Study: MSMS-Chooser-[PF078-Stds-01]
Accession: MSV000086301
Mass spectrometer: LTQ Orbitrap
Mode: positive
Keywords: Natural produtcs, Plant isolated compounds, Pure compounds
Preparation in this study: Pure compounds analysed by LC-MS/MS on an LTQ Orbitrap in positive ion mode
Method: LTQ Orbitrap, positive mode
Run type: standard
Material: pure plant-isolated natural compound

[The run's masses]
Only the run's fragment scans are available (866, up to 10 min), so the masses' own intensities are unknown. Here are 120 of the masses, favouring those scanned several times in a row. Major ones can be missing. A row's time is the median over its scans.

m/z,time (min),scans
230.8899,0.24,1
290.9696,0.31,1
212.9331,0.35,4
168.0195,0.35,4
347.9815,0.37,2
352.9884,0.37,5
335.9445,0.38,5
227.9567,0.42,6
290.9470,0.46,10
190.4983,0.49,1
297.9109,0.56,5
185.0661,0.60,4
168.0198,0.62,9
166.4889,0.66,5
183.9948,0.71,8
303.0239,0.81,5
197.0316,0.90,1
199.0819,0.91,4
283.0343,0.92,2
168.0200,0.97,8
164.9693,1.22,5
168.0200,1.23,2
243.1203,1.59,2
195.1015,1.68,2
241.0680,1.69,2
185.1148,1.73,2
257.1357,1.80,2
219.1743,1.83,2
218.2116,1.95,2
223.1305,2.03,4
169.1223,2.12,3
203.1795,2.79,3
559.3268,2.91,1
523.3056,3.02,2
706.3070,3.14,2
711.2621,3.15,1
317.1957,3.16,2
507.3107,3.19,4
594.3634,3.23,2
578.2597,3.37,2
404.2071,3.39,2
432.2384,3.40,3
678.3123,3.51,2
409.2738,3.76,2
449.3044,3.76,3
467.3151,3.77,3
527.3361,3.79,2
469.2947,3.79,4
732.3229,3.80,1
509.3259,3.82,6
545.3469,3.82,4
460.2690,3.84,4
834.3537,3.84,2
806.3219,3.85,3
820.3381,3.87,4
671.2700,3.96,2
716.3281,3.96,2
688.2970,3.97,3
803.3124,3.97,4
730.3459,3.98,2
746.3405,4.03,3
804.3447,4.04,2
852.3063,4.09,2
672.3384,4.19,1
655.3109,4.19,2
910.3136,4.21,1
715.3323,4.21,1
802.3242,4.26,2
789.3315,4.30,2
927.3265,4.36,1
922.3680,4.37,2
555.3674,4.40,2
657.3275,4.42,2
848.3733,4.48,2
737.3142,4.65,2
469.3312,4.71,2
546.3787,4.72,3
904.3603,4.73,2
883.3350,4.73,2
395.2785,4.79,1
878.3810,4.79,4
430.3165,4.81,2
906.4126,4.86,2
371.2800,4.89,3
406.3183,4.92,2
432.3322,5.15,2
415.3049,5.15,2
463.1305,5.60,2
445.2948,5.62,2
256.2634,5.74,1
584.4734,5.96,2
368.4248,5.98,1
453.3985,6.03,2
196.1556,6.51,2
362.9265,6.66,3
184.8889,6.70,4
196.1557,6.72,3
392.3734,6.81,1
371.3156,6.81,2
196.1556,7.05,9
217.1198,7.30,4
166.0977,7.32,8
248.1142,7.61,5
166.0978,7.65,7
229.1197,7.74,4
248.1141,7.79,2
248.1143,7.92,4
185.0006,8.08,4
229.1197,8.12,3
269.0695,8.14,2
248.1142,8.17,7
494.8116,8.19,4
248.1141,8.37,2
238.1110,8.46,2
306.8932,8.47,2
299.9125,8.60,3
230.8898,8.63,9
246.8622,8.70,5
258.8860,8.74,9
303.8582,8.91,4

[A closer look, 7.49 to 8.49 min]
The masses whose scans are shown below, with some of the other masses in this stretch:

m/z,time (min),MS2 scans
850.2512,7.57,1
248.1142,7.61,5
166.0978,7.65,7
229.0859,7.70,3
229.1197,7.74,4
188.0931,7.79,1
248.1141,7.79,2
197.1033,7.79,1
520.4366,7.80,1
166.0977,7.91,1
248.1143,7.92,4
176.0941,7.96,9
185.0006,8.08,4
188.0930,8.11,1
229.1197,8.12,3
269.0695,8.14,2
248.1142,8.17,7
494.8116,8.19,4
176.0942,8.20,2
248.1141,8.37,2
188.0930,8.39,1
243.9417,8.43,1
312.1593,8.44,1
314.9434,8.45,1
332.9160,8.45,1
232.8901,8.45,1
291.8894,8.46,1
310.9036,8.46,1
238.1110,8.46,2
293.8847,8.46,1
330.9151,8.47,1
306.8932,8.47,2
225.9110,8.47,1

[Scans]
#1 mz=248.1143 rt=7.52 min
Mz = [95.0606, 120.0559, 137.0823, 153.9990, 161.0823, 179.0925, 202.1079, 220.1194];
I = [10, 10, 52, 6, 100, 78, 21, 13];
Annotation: Best ion formula, uncertain: C11H14N5O2+. Estimated probability 0.61.
Assigned peaks: 95.0606: C5H7N2+ | 120.0559: C6H6N3+ | 137.0823: C6H9N4+ | 161.0823: C8H9N4+ | 179.0925: C8H11N4O+ | 202.1079: C10H12N5+ | 220.1194: C10H14N5O+

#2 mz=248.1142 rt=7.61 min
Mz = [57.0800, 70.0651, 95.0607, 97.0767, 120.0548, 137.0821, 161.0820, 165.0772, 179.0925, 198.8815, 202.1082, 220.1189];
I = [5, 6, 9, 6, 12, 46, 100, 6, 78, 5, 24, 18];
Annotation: Best ion formula, uncertain: C11H14N5O2+. Estimated probability 0.61.
Assigned peaks: 70.0651: C4H8N+ | 95.0607: C5H7N2+ | 97.0767: C5H9N2+ | 120.0548: C6H6N3+ | 137.0821: C6H9N4+ | 161.0820: C8H9N4+ | 165.0772: C7H9N4O+ | 179.0925: C8H11N4O+ | 202.1082: C10H12N5+ | 220.1189: C10H14N5O+

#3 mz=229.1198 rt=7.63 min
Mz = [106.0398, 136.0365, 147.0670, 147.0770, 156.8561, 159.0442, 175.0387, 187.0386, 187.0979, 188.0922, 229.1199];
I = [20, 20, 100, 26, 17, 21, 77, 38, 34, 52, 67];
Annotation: Composition C11H13N6+; not identified further. Estimated probability 0.98.
Assigned peaks: 106.0398: C5H4N3+ | 147.0670: C7H7N4+ | 187.0979: C10H11N4+ | 188.0922: C9H10N5+ | 229.1199: precursor

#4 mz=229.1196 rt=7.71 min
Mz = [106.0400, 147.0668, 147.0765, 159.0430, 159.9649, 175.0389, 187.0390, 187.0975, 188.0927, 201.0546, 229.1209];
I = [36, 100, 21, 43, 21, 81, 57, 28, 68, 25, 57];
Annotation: Composition C11H13N6+; not identified further.

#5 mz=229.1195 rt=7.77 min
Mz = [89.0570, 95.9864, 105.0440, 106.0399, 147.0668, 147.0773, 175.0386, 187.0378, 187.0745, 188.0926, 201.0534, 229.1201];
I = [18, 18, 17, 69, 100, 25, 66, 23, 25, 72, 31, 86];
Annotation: Composition C11H13N6+; not identified further. Estimated probability 0.98.
Assigned peaks: 105.0440: C6H5N2+ | 106.0399: C5H4N3+ | 147.0668: C7H7N4+ | 188.0926: C9H10N5+ | 229.1201: precursor

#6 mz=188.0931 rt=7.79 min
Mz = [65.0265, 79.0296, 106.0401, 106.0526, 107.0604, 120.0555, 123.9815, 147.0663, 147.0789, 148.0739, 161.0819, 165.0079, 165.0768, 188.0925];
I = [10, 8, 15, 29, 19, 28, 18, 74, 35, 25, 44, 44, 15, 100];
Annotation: Composition C9H10N5+; not identified further. Estimated probability 0.98.
Assigned peaks: 65.0265: C4H3N+• | 79.0296: C4H3N2+ | 106.0401: C5H4N3+ | 106.0526: C6H6N2+• | 107.0604: C6H7N2+ | 120.0555: C6H6N3+ | 147.0663: C7H7N4+ | 147.0789: C8H9N3+• | 148.0739: C7H8N4+• | 161.0819: C8H9N4+ | 188.0925: precursor

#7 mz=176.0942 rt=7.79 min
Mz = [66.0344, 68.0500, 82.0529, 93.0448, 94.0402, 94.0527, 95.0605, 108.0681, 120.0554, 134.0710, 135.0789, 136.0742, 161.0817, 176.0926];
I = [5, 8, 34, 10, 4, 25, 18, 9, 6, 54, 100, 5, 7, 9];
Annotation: Composition C8H10N5+; not identified further. Estimated probability 0.99.
Assigned peaks: 66.0344: C4H4N+ | 68.0500: C4H6N+ | 93.0448: C5H5N2+ | 94.0527: C5H6N2+• | 95.0605: C5H7N2+ | 120.0554: C6H6N3+ | 134.0710: C7H8N3+ | 135.0789: C7H9N3+• | 176.0926: precursor

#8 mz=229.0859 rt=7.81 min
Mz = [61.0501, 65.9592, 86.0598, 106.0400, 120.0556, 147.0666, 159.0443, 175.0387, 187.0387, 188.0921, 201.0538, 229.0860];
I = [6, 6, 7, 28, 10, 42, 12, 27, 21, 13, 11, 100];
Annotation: Best ion formula, uncertain: C14H13O3+.

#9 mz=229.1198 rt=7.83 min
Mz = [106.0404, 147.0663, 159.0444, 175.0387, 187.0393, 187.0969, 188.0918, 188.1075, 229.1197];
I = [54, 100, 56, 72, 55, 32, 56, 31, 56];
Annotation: Composition C11H13N6+; not identified further. Estimated probability 0.98.
Assigned peaks: 106.0404: C5H4N3+ | 147.0663: C7H7N4+ | 187.0969: C10H11N4+ | 188.0918: C9H10N5+ | 229.1197: precursor

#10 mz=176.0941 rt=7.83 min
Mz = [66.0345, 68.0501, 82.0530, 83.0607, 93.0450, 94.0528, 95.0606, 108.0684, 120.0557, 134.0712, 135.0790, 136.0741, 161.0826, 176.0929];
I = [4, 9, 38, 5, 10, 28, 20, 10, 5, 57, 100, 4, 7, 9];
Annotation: Composition C8H10N5+; not identified further. Estimated probability 0.99.
Assigned peaks: 68.0501: C4H6N+ | 83.0607: C4H7N2+ | 93.0450: C5H5N2+ | 94.0528: C5H6N2+• | 95.0606: C5H7N2+ | 108.0684: C6H8N2+• | 120.0557: C6H6N3+ | 134.0712: C7H8N3+ | 135.0790: C7H9N3+• | 176.0929: precursor

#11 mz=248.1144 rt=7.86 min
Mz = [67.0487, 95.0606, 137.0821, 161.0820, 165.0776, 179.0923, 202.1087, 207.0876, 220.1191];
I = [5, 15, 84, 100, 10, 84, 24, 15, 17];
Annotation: Best ion formula, uncertain: C11H14N5O2+. Estimated probability 0.61.
Assigned peaks: 95.0606: C5H7N2+ | 137.0821: C6H9N4+ | 161.0820: C8H9N4+ | 165.0776: C7H9N4O+ | 179.0923: C8H11N4O+ | 202.1087: C10H12N5+ | 207.0876: C9H11N4O2+ | 220.1191: C10H14N5O+

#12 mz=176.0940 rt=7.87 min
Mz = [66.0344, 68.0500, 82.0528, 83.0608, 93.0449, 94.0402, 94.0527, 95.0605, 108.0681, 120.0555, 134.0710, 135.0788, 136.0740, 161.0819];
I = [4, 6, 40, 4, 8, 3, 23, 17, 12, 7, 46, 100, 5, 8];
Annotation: Composition C8H10N5+; not identified further. Estimated probability 0.99.
Assigned peaks: 68.0500: C4H6N+ | 93.0449: C5H5N2+ | 94.0527: C5H6N2+• | 95.0605: C5H7N2+ | 108.0681: C6H8N2+• | 120.0555: C6H6N3+ | 134.0710: C7H8N3+ | 135.0788: C7H9N3+•

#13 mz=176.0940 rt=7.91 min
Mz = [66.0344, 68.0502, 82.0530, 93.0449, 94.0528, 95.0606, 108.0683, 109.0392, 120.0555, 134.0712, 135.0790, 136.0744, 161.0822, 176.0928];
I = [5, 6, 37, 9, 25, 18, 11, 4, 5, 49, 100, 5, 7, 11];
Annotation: Composition C8H10N5+; not identified further. Estimated probability 0.99.
Assigned peaks: 66.0344: C4H4N+ | 68.0502: C4H6N+ | 93.0449: C5H5N2+ | 94.0528: C5H6N2+• | 95.0606: C5H7N2+ | 108.0683: C6H8N2+• | 120.0555: C6H6N3+ | 134.0712: C7H8N3+ | 135.0790: C7H9N3+• | 176.0928: precursor

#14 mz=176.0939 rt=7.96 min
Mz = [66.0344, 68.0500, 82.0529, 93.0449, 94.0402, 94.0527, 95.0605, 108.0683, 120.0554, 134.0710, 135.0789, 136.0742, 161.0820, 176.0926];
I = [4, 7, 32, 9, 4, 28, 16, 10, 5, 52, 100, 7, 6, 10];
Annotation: Composition C8H10N5+; not identified further. Estimated probability 0.99.
Assigned peaks: 66.0344: C4H4N+ | 68.0500: C4H6N+ | 93.0449: C5H5N2+ | 94.0527: C5H6N2+• | 95.0605: C5H7N2+ | 120.0554: C6H6N3+ | 134.0710: C7H8N3+ | 135.0789: C7H9N3+• | 176.0926: precursor

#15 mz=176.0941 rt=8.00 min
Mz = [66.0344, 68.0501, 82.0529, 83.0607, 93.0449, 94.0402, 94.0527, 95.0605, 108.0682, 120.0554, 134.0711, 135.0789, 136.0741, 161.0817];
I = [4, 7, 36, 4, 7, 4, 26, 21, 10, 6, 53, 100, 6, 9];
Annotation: Composition C8H10N5+; not identified further. Estimated probability 0.99.
Assigned peaks: 66.0344: C4H4N+ | 68.0501: C4H6N+ | 93.0449: C5H5N2+ | 94.0402: C4H4N3+ | 94.0527: C5H6N2+• | 95.0605: C5H7N2+ | 120.0554: C6H6N3+ | 134.0711: C7H8N3+ | 135.0789: C7H9N3+•

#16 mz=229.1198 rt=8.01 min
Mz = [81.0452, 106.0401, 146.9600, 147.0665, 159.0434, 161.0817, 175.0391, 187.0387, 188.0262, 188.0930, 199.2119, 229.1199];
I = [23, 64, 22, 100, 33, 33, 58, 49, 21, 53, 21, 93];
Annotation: Composition C11H13N6+; not identified further. Estimated probability 0.98.
Assigned peaks: 81.0452: C4H5N2+ | 106.0401: C5H4N3+ | 147.0665: C7H7N4+ | 161.0817: C8H9N4+ | 188.0930: C9H10N5+ | 229.1199: precursor

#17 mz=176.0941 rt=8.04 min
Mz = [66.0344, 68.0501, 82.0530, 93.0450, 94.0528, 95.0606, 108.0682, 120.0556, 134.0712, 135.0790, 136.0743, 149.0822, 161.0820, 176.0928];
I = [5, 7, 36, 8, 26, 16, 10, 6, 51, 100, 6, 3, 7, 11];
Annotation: Composition C8H10N5+; not identified further. Estimated probability 0.99.
Assigned peaks: 66.0344: C4H4N+ | 68.0501: C4H6N+ | 93.0450: C5H5N2+ | 94.0528: C5H6N2+• | 95.0606: C5H7N2+ | 120.0556: C6H6N3+ | 134.0712: C7H8N3+ | 135.0790: C7H9N3+• | 176.0928: precursor

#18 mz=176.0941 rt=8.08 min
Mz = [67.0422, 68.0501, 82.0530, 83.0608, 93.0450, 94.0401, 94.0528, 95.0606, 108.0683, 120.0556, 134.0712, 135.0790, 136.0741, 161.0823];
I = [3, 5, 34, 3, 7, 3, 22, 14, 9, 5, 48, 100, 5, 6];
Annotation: Composition C8H10N5+; not identified further. Estimated probability 0.99.
Assigned peaks: 68.0501: C4H6N+ | 93.0450: C5H5N2+ | 94.0528: C5H6N2+• | 95.0606: C5H7N2+ | 120.0556: C6H6N3+ | 134.0712: C7H8N3+ | 135.0790: C7H9N3+•

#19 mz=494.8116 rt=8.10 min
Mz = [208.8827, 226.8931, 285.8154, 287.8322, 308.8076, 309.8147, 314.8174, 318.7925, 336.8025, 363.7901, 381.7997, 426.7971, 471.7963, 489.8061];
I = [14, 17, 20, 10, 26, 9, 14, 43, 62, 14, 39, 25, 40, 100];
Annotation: Reads as inorganic or metal-containing ion. Estimated probability 0.80.

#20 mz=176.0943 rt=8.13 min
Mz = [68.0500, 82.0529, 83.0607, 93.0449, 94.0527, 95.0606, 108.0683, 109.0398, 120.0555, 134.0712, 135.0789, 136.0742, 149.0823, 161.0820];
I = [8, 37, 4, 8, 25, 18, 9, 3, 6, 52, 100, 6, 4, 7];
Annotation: Composition C8H10N5+; not identified further. Estimated probability 0.99.
Assigned peaks: 68.0500: C4H6N+ | 93.0449: C5H5N2+ | 94.0527: C5H6N2+• | 95.0606: C5H7N2+ | 120.0555: C6H6N3+ | 134.0712: C7H8N3+ | 135.0789: C7H9N3+•

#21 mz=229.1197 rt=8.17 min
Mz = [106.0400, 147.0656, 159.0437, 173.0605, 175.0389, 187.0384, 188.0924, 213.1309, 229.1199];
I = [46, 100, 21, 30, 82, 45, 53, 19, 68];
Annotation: Composition C11H13N6+; not identified further. Estimated probability 0.98.
Assigned peaks: 106.0400: C5H4N3+ | 147.0656: C7H7N4+ | 188.0924: C9H10N5+ | 229.1199: precursor

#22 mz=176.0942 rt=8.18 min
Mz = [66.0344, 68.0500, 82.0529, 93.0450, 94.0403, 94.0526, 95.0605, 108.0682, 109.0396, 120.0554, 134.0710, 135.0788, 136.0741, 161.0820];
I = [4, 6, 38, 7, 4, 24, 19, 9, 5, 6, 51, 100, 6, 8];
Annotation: Composition C8H10N5+; not identified further. Estimated probability 0.99.
Assigned peaks: 68.0500: C4H6N+ | 93.0450: C5H5N2+ | 94.0403: C4H4N3+ | 94.0526: C5H6N2+• | 95.0605: C5H7N2+ | 120.0554: C6H6N3+ | 134.0710: C7H8N3+ | 135.0788: C7H9N3+•

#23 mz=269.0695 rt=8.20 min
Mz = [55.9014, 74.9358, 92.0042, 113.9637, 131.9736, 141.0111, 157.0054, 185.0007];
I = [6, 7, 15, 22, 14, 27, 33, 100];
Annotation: Reads as calcium adduct ion (CaC9H18O5Na+). Estimated probability 0.63.

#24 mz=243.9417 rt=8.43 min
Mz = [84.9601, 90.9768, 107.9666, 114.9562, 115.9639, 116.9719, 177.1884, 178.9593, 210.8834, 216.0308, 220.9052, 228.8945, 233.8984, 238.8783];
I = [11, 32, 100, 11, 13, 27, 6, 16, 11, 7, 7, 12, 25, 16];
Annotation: Reads as inorganic or metal-containing ion. Estimated probability 0.80.

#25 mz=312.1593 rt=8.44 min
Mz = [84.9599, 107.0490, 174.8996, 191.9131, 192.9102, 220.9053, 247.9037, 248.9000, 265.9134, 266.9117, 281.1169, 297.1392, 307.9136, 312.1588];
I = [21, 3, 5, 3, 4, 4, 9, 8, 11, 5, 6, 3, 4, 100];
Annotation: Best ion formula, uncertain: C19H22NO3+.

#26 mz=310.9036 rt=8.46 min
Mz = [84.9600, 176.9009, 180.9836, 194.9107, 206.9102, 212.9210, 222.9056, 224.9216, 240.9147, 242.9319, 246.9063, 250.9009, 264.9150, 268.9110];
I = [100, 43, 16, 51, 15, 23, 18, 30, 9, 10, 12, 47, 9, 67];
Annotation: Reads as inorganic or metal-containing ion. Estimated probability 0.80.

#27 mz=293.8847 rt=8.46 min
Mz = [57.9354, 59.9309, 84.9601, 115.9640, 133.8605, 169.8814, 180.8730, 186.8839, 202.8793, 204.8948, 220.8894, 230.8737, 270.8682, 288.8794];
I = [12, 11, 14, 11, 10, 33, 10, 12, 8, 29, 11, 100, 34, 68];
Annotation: Reads as inorganic or metal-containing ion. Estimated probability 0.80.

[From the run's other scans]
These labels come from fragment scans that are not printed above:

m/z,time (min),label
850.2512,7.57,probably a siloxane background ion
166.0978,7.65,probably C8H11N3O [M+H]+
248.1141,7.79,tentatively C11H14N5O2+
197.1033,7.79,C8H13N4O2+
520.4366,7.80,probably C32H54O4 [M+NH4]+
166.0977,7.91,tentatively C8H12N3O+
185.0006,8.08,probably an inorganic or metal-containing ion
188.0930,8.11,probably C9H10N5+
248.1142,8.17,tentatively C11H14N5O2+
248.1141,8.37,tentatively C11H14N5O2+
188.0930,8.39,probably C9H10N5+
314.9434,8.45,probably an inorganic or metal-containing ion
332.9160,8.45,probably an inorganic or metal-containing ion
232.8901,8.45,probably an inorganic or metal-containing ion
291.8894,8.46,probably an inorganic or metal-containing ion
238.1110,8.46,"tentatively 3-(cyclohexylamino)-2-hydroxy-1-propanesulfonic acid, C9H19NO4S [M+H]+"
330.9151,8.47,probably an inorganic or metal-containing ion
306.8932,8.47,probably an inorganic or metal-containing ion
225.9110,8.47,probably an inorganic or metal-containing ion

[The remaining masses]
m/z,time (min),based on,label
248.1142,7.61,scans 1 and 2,tentatively C11H14N5O2+
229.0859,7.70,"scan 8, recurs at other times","tentatively C14H13O3+ (perhaps background, or a peak's tail)"
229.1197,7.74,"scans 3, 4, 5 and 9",C11H13N6+
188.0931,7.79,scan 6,C9H10N5+
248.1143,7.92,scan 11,tentatively C11H14N5O2+
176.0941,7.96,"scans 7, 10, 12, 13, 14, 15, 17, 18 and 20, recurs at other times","C8H10N5+ (perhaps background, or a peak's tail)"
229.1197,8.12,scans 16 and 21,C11H13N6+
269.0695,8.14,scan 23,probably a calcium adduct ion
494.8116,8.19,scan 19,probably an inorganic or metal-containing ion
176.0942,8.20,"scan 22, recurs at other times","C8H10N5+ (perhaps background, or a peak's tail)"
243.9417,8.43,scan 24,probably an inorganic or metal-containing ion
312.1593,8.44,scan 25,tentatively C19H22NO3+
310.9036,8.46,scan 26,probably an inorganic or metal-containing ion
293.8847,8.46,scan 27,probably an inorganic or metal-containing ion